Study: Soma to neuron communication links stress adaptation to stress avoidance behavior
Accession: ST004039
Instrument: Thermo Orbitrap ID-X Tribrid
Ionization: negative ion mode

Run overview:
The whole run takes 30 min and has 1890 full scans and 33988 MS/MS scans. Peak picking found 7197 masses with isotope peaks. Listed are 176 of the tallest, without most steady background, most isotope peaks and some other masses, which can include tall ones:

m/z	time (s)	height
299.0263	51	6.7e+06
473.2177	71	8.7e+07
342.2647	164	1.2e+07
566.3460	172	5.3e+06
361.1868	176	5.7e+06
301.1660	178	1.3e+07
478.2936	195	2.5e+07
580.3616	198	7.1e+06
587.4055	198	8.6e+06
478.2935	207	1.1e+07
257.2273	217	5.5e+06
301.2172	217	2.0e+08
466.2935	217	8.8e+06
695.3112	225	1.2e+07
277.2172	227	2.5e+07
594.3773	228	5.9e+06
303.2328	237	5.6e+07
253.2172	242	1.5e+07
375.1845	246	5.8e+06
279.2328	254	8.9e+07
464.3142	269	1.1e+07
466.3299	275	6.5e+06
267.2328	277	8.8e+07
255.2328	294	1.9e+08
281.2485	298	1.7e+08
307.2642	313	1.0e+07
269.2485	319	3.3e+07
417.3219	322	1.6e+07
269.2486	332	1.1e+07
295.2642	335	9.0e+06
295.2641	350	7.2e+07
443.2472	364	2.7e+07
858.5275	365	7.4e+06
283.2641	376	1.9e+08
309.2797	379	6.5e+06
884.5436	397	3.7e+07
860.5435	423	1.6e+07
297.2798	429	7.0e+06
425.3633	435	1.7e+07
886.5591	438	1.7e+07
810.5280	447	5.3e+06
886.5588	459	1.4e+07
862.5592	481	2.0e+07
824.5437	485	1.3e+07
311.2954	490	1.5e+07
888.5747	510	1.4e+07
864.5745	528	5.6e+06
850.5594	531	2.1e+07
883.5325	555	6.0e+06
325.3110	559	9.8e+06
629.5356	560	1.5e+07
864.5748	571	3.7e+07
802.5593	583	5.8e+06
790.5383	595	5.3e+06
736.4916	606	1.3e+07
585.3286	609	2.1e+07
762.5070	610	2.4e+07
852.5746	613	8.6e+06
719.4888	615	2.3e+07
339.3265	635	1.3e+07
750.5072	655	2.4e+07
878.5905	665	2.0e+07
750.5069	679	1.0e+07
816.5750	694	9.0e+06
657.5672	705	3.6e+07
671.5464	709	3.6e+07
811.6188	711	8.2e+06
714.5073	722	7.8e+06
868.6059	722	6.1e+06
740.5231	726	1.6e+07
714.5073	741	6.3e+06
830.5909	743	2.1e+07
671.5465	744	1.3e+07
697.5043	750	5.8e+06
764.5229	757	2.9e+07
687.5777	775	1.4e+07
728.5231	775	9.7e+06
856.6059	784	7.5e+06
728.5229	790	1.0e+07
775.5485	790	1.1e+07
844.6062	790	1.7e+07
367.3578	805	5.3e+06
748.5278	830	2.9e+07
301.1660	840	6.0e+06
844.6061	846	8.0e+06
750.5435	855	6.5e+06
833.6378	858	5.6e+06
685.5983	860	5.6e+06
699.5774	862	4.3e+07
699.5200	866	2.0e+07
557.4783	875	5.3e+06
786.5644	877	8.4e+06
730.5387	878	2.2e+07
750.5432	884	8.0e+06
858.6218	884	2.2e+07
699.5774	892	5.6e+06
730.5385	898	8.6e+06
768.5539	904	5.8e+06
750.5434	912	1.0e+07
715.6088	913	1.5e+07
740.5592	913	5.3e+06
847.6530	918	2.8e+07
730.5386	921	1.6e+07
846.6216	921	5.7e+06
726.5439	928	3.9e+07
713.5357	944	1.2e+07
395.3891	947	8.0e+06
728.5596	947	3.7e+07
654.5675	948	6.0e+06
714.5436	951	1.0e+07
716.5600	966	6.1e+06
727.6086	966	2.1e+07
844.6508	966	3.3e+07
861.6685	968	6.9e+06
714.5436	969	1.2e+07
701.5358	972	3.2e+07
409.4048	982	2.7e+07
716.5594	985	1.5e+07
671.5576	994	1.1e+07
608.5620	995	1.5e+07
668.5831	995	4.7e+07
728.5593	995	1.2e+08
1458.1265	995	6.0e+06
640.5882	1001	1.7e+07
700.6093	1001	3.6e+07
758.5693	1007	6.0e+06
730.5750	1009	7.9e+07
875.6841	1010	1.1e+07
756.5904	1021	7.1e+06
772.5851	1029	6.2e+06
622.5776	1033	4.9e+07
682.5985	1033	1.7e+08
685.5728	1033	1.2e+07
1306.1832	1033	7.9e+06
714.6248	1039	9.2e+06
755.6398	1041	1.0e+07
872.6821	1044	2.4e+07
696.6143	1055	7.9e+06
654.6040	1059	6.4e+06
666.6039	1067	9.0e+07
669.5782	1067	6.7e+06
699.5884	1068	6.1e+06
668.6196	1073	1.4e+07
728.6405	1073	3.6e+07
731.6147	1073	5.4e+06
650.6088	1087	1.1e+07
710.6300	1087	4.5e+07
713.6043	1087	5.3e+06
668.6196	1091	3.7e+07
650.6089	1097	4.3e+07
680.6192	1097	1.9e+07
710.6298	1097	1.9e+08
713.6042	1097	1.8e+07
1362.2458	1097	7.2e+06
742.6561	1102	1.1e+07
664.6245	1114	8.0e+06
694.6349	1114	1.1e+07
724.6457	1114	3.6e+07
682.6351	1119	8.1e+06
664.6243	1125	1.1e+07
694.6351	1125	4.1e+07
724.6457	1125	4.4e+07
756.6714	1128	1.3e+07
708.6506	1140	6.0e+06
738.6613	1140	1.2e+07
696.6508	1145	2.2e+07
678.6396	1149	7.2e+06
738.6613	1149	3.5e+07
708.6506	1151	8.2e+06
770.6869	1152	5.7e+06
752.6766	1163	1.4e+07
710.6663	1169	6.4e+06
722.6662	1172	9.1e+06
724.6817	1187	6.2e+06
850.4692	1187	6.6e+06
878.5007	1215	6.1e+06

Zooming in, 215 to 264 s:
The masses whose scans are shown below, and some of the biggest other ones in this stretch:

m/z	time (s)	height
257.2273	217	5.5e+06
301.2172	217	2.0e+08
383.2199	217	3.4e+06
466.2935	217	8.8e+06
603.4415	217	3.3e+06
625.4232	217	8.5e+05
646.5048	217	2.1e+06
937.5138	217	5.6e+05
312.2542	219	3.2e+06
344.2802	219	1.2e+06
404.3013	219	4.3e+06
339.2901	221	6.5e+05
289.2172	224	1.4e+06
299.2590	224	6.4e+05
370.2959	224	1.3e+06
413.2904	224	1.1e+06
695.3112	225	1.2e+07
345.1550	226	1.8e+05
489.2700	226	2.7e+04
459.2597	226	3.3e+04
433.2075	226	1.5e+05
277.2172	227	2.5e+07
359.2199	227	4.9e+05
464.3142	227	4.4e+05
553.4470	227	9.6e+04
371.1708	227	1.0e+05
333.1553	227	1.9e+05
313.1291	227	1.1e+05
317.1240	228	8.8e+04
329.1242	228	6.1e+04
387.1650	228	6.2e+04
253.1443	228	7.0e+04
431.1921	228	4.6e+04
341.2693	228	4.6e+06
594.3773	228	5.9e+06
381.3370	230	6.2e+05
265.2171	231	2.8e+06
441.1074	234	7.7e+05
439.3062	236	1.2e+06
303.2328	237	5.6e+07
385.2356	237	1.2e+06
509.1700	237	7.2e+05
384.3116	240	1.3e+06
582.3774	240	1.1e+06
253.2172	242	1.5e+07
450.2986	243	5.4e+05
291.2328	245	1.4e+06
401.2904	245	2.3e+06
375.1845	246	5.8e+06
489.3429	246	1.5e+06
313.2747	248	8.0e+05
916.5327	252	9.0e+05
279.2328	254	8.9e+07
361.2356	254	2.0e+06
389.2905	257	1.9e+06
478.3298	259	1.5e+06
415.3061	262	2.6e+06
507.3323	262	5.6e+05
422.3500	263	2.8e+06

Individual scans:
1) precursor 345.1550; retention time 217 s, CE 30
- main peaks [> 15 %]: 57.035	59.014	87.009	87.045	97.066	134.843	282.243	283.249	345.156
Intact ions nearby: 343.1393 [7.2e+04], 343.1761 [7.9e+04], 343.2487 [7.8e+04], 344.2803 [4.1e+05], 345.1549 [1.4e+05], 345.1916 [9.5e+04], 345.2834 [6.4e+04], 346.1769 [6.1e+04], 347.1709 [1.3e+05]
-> Best ion formula, uncertain: C16H25O8-. The spectrum may be mixed.
Assigned peaks:
m/z 57.035 C3H5O-
m/z 59.014 C2H3O2-
m/z 87.009 C3H3O3-
m/z 87.045 C4H7O2-
m/z 97.066 C6H9O-
m/z 345.156 precursor

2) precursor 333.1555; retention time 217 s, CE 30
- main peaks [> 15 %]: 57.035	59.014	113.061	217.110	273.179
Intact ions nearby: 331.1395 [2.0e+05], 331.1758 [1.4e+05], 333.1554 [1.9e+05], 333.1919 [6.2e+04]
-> The ion is C15H25O8-. A better scan would help confirm this.
Assigned peaks:
m/z 57.035 C3H5O-
m/z 59.014 C2H3O2-
m/z 113.061 C6H9O2-

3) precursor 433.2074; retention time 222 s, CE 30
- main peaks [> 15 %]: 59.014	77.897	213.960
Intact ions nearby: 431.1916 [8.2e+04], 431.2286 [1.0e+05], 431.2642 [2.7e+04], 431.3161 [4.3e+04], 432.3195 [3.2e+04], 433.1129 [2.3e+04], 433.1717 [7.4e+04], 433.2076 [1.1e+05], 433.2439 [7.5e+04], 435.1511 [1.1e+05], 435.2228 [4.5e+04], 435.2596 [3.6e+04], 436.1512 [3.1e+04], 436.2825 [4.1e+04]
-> Best ion formula, uncertain: C20H33O10-. The spectrum may be mixed.
Assigned peaks:
m/z 59.014 C2H3O2-

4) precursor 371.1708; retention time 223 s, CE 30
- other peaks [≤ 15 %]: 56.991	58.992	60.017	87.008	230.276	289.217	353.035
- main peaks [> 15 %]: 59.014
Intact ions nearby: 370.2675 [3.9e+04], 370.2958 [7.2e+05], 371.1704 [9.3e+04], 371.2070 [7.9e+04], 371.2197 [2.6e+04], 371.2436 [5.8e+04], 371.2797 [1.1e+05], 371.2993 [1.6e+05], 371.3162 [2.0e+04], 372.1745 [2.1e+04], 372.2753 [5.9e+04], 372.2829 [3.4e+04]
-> The ion is C18H27O8-.
Assigned peaks:
m/z 59.014 C2H3O2-
m/z 87.008 C3H3O3-

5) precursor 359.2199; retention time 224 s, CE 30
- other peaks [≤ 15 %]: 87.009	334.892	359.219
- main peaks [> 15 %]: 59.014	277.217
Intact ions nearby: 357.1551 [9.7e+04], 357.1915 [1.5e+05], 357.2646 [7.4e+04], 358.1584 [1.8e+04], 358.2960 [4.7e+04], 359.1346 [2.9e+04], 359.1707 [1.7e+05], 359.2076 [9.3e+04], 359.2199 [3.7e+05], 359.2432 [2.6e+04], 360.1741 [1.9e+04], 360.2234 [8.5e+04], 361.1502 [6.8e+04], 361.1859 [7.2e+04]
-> Best ion formula, uncertain: C20H32NaO4-. This ion alone may not settle the call.
Assigned peaks:
m/z 59.014 C2H3O2-
m/z 277.217 C18H29O2- (C2H3NaO2 lost)
m/z 359.219 precursor

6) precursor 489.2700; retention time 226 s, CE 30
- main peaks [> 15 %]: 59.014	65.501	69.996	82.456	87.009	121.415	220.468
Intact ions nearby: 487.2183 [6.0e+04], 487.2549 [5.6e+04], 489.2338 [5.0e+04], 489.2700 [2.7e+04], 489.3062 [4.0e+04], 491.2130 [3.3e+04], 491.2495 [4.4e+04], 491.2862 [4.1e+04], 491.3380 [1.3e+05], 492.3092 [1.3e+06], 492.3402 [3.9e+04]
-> Best ion formula, uncertain: C24H41O10-. This ion alone may not settle the call. Some main peaks are unassigned, so the spectrum may be mixed. The spectrum may be mixed.

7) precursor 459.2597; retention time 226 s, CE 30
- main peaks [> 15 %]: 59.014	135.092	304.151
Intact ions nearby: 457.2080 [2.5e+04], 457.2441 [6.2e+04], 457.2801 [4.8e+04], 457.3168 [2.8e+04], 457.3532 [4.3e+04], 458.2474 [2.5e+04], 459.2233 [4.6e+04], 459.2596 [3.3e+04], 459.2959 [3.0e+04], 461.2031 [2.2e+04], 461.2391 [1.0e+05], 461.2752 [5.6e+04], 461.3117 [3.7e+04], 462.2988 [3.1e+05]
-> Best ion formula, uncertain: C23H39O9-. This ion alone may not settle the call. The spectrum may be mixed.
Assigned peaks:
m/z 59.014 C2H3O2-

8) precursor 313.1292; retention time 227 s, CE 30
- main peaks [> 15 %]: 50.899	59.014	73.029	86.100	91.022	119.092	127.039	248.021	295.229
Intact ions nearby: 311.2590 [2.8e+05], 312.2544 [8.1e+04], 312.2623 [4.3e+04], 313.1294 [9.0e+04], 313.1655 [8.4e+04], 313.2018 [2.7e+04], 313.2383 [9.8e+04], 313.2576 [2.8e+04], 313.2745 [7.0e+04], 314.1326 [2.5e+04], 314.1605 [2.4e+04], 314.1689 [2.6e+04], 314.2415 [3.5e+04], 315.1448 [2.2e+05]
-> Best ion formula, uncertain: C15H21O7-. A better scan would help confirm this. The spectrum may be mixed.

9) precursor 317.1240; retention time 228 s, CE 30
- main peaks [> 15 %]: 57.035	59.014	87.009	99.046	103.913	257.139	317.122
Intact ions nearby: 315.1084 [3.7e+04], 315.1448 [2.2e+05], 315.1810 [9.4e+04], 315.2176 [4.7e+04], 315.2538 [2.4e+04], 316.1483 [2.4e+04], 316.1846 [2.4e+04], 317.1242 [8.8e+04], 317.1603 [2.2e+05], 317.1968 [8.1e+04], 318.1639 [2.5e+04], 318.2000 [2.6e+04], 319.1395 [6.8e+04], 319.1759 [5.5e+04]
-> Best ion formula, uncertain: C14H21O8-. The spectrum may be mixed.
Assigned peaks:
m/z 57.035 C3H5O-
m/z 59.014 C2H3O2-
m/z 87.009 C3H3O3-
m/z 99.046 C5H7O2-
m/z 317.122 precursor

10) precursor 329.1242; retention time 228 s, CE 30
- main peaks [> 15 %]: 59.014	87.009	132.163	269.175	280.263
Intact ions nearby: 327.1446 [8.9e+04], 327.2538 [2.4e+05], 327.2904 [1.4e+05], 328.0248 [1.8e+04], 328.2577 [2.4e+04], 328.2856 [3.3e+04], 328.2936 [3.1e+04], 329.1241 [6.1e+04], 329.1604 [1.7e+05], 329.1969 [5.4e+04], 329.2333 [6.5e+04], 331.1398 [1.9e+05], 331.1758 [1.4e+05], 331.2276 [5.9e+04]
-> Best ion formula, uncertain: C15H21O8-. The spectrum may be mixed.
Assigned peaks:
m/z 59.014 C2H3O2-
m/z 87.009 C3H3O3-

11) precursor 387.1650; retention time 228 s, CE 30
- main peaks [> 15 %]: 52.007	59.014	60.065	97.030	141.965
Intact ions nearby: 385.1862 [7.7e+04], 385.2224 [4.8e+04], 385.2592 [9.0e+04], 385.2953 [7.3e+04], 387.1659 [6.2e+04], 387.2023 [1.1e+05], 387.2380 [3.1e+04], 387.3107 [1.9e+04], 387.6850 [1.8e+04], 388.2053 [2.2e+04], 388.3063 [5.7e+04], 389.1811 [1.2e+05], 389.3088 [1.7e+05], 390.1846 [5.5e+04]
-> The ion is C18H27O9-. A better scan would help confirm this. The spectrum may be mixed.
Assigned peaks:
m/z 59.014 C2H3O2-
m/z 97.030 C5H5O2-

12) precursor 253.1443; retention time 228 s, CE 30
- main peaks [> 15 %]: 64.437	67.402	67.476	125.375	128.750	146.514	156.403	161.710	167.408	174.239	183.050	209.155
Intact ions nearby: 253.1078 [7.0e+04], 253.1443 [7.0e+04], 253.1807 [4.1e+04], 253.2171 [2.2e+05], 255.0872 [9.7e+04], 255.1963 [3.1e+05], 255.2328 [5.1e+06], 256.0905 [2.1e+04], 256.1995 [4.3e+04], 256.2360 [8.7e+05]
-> The ion is C14H21O4-. A better scan would help confirm this. The spectrum may be mixed.

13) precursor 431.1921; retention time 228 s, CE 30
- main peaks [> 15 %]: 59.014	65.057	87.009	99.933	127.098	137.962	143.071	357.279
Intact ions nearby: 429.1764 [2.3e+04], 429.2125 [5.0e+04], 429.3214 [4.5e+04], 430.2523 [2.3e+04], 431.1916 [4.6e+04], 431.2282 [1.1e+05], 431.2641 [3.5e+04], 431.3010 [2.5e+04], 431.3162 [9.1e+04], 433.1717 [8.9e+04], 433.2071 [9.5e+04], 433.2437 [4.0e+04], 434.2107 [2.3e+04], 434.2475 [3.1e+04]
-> Best ion formula, uncertain: C20H31O10-. A better scan would help confirm this. The spectrum may be mixed.
Assigned peaks:
m/z 59.014 C2H3O2-
m/z 87.009 C3H3O3-
m/z 143.071 C7H11O3-

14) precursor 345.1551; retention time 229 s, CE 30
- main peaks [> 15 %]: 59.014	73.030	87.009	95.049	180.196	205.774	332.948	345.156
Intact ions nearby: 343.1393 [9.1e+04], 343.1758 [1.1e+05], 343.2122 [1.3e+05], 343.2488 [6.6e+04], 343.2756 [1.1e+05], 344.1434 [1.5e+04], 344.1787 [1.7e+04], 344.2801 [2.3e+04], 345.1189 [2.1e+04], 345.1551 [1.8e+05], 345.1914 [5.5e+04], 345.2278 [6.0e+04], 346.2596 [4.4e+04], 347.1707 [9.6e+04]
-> Best ion formula, uncertain: C16H25O8-.
Assigned peaks:
m/z 59.014 C2H3O2-
m/z 73.030 C3H5O2-
m/z 87.009 C3H3O3-
m/z 95.049 C6H7O-
m/z 345.156 precursor

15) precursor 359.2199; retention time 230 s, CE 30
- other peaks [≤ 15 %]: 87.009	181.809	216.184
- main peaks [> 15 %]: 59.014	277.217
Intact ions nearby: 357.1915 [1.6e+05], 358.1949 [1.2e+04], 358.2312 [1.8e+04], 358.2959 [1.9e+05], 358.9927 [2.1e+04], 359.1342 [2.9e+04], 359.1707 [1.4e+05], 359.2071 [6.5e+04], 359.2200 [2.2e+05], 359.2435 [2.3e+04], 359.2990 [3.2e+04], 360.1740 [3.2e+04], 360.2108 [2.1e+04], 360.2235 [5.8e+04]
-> Best ion formula, uncertain: C20H32NaO4-. This ion alone may not settle the call. The spectrum may be mixed.
Assigned peaks:
m/z 59.014 C2H3O2-
m/z 87.009 C3H3O3-
m/z 277.217 C18H29O2- (C2H3NaO2 lost)

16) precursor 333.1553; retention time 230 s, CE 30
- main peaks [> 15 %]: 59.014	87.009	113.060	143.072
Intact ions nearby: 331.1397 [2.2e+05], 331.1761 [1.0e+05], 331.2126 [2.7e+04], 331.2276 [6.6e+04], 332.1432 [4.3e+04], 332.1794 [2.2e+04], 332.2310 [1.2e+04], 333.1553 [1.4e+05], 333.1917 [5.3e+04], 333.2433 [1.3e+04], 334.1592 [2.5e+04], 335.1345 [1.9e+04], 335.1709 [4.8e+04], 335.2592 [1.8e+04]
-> Best ion formula, uncertain: C15H25O8-.
Assigned peaks:
m/z 59.014 C2H3O2-
m/z 87.009 C3H3O3-
m/z 113.060 C6H9O2-
m/z 143.072 C7H11O3-

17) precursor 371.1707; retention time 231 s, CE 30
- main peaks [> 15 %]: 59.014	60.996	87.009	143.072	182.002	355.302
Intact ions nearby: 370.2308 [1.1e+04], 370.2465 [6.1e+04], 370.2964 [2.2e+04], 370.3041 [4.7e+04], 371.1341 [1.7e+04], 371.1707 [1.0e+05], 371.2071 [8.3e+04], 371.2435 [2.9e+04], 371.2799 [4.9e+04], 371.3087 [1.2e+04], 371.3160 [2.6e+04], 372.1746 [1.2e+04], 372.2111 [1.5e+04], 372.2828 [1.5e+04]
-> Best ion formula, uncertain: C18H27O8-. A better scan would help confirm this. The spectrum may be mixed.
Assigned peaks:
m/z 59.014 C2H3O2-
m/z 87.009 C3H3O3-
m/z 143.072 C7H11O3-

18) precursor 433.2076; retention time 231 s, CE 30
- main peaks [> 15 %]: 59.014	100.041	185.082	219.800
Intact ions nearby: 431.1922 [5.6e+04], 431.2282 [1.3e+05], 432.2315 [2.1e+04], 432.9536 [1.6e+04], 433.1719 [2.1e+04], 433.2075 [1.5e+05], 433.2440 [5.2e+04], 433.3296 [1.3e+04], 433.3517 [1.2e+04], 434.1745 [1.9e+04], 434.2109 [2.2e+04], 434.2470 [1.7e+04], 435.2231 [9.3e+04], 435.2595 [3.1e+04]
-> Best ion formula, uncertain: C20H33O10-.
Assigned peaks:
m/z 59.014 C2H3O2-
m/z 185.082 C9H13O4-

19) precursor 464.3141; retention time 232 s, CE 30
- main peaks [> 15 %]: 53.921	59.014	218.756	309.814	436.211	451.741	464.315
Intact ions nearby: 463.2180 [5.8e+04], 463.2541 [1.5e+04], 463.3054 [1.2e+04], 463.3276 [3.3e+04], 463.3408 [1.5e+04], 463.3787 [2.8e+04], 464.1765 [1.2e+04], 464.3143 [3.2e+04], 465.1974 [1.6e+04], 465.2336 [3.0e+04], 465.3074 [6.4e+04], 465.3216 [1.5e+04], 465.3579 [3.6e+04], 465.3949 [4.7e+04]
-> Best ion formula, uncertain: C23H47NO6P-. A better scan would help confirm this. Some main peaks are unassigned, so the spectrum may be mixed.

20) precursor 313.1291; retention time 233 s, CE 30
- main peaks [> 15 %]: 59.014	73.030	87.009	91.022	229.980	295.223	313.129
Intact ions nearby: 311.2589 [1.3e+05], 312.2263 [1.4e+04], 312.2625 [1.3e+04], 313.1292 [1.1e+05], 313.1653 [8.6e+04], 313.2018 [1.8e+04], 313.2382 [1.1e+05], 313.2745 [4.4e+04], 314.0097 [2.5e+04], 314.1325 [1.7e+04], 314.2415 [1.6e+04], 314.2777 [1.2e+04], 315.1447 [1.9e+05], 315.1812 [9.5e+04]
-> Best ion formula, uncertain: C15H21O7-. A better scan would help confirm this. The spectrum may be mixed.
Assigned peaks:
m/z 59.014 C2H3O2-
m/z 73.030 C3H5O2-
m/z 87.009 C3H3O3-
m/z 313.129 precursor

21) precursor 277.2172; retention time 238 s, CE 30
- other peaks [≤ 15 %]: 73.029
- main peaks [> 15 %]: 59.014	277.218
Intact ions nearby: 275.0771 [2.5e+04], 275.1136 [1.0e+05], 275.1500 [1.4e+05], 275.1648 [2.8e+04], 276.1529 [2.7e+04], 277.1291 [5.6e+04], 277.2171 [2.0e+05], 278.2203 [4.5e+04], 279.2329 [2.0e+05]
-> Ion C18H29O2-, likely [M-H]- of C18H30O2; structure open. Likely class: Fatty Acyls. A better scan would help confirm this.
Assigned peaks:
m/z 59.014 C2H3O2-
m/z 73.029 C3H5O2-
m/z 277.218 precursor

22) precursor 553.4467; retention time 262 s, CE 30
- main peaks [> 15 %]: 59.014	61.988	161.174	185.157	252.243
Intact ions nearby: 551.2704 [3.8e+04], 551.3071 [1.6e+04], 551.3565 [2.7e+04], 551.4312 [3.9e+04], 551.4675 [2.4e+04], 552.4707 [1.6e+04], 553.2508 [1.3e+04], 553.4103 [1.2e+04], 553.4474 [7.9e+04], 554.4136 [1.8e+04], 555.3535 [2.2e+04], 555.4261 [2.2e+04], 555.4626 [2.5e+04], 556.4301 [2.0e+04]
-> Best ion formula, uncertain: C33H61O6-. A better scan would help confirm this. Some main peaks are unassigned, so the spectrum may be mixed.

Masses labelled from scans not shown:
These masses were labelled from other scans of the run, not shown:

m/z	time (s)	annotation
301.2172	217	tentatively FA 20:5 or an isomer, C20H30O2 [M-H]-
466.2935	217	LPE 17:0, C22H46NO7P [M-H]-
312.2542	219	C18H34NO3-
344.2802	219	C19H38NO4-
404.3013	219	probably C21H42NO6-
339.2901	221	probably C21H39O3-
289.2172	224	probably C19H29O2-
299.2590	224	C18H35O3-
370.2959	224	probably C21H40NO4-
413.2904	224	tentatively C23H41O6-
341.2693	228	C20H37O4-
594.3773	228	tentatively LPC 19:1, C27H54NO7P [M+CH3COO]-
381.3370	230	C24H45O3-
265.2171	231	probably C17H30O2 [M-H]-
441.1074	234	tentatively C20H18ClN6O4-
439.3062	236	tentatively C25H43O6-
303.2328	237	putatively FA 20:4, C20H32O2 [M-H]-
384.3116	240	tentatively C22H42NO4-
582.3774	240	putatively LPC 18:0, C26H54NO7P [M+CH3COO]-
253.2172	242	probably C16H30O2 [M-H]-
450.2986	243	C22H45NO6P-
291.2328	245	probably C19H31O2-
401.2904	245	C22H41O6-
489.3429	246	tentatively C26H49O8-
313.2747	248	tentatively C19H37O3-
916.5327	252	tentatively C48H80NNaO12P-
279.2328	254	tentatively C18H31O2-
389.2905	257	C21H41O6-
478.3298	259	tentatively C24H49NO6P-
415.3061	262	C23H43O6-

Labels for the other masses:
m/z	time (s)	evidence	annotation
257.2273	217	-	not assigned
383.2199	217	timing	probably [M-H+CH3COONa]- of the molecule that gives 301.2172 (tentatively FA 20:5 or an isomer)
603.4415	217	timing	probably [2M-H]- of the molecule that gives 301.2172 (tentatively FA 20:5 or an isomer)
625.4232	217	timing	probably [2M+Na-2H]- of the molecule that gives 301.2172 (tentatively FA 20:5 or an isomer)
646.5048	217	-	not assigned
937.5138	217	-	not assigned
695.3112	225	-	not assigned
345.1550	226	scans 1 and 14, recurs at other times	tentatively C16H25O8- (the spectrum may be mixed) (perhaps background, or a peak's tail)
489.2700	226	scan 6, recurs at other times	tentatively C24H41O10- (the spectrum may be mixed) (perhaps background, or a peak's tail)
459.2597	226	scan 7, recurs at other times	tentatively C23H39O9- (the spectrum may be mixed) (perhaps background, or a peak's tail)
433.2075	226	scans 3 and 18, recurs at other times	tentatively C20H33O10- (the spectrum may be mixed) (perhaps background, or a peak's tail)
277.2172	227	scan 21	probably C18H30O2 [M-H]-
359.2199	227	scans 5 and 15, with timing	probably [M-H+CH3COONa]- of the molecule that gives 277.2172 (C18H30O2)
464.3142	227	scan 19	tentatively C23H47NO6P- (the spectrum may be mixed)
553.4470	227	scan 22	tentatively C33H61O6- (the spectrum may be mixed)
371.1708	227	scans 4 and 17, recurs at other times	C18H27O8- (perhaps background, or a peak's tail)
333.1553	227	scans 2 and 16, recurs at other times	probably C15H25O8- (perhaps background, or a peak's tail)
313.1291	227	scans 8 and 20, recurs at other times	tentatively C15H21O7- (the spectrum may be mixed) (perhaps background, or a peak's tail)
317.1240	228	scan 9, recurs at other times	tentatively C14H21O8- (the spectrum may be mixed) (perhaps background, or a peak's tail)
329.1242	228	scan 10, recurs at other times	tentatively C15H21O8- (the spectrum may be mixed) (perhaps background, or a peak's tail)
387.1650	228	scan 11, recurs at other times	probably C18H27O9- (the spectrum may be mixed) (perhaps background, or a peak's tail)
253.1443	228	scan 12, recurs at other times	probably C14H21O4- (the spectrum may be mixed) (perhaps background, or a peak's tail)
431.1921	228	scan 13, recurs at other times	tentatively C20H31O10- (the spectrum may be mixed) (perhaps background, or a peak's tail)
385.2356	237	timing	probably [M-H+CH3COONa]- of the molecule that gives 303.2328 (putatively FA 20:4)
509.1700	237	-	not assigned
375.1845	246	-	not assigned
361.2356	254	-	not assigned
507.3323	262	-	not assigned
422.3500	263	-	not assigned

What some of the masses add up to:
- At 217 s, 4 masses probably come from one molecule, tentatively FA 20:5 or an isomer (C20H30O2): 301.2172 [M-H]-, 383.2199 [M-H+CH3COONa]-, 603.4415 [2M-H]- and 625.4232 [2M+Na-2H]-.
- At 227 s, 2 masses probably come from one molecule, C18H30O2: 277.2172 [M-H]- and 359.2199 [M-H+CH3COONa]-.
- At 237 s, 2 masses probably come from one molecule, putatively FA 20:4 (C20H32O2): 303.2328 [M-H]- and 385.2356 [M-H+CH3COONa]-.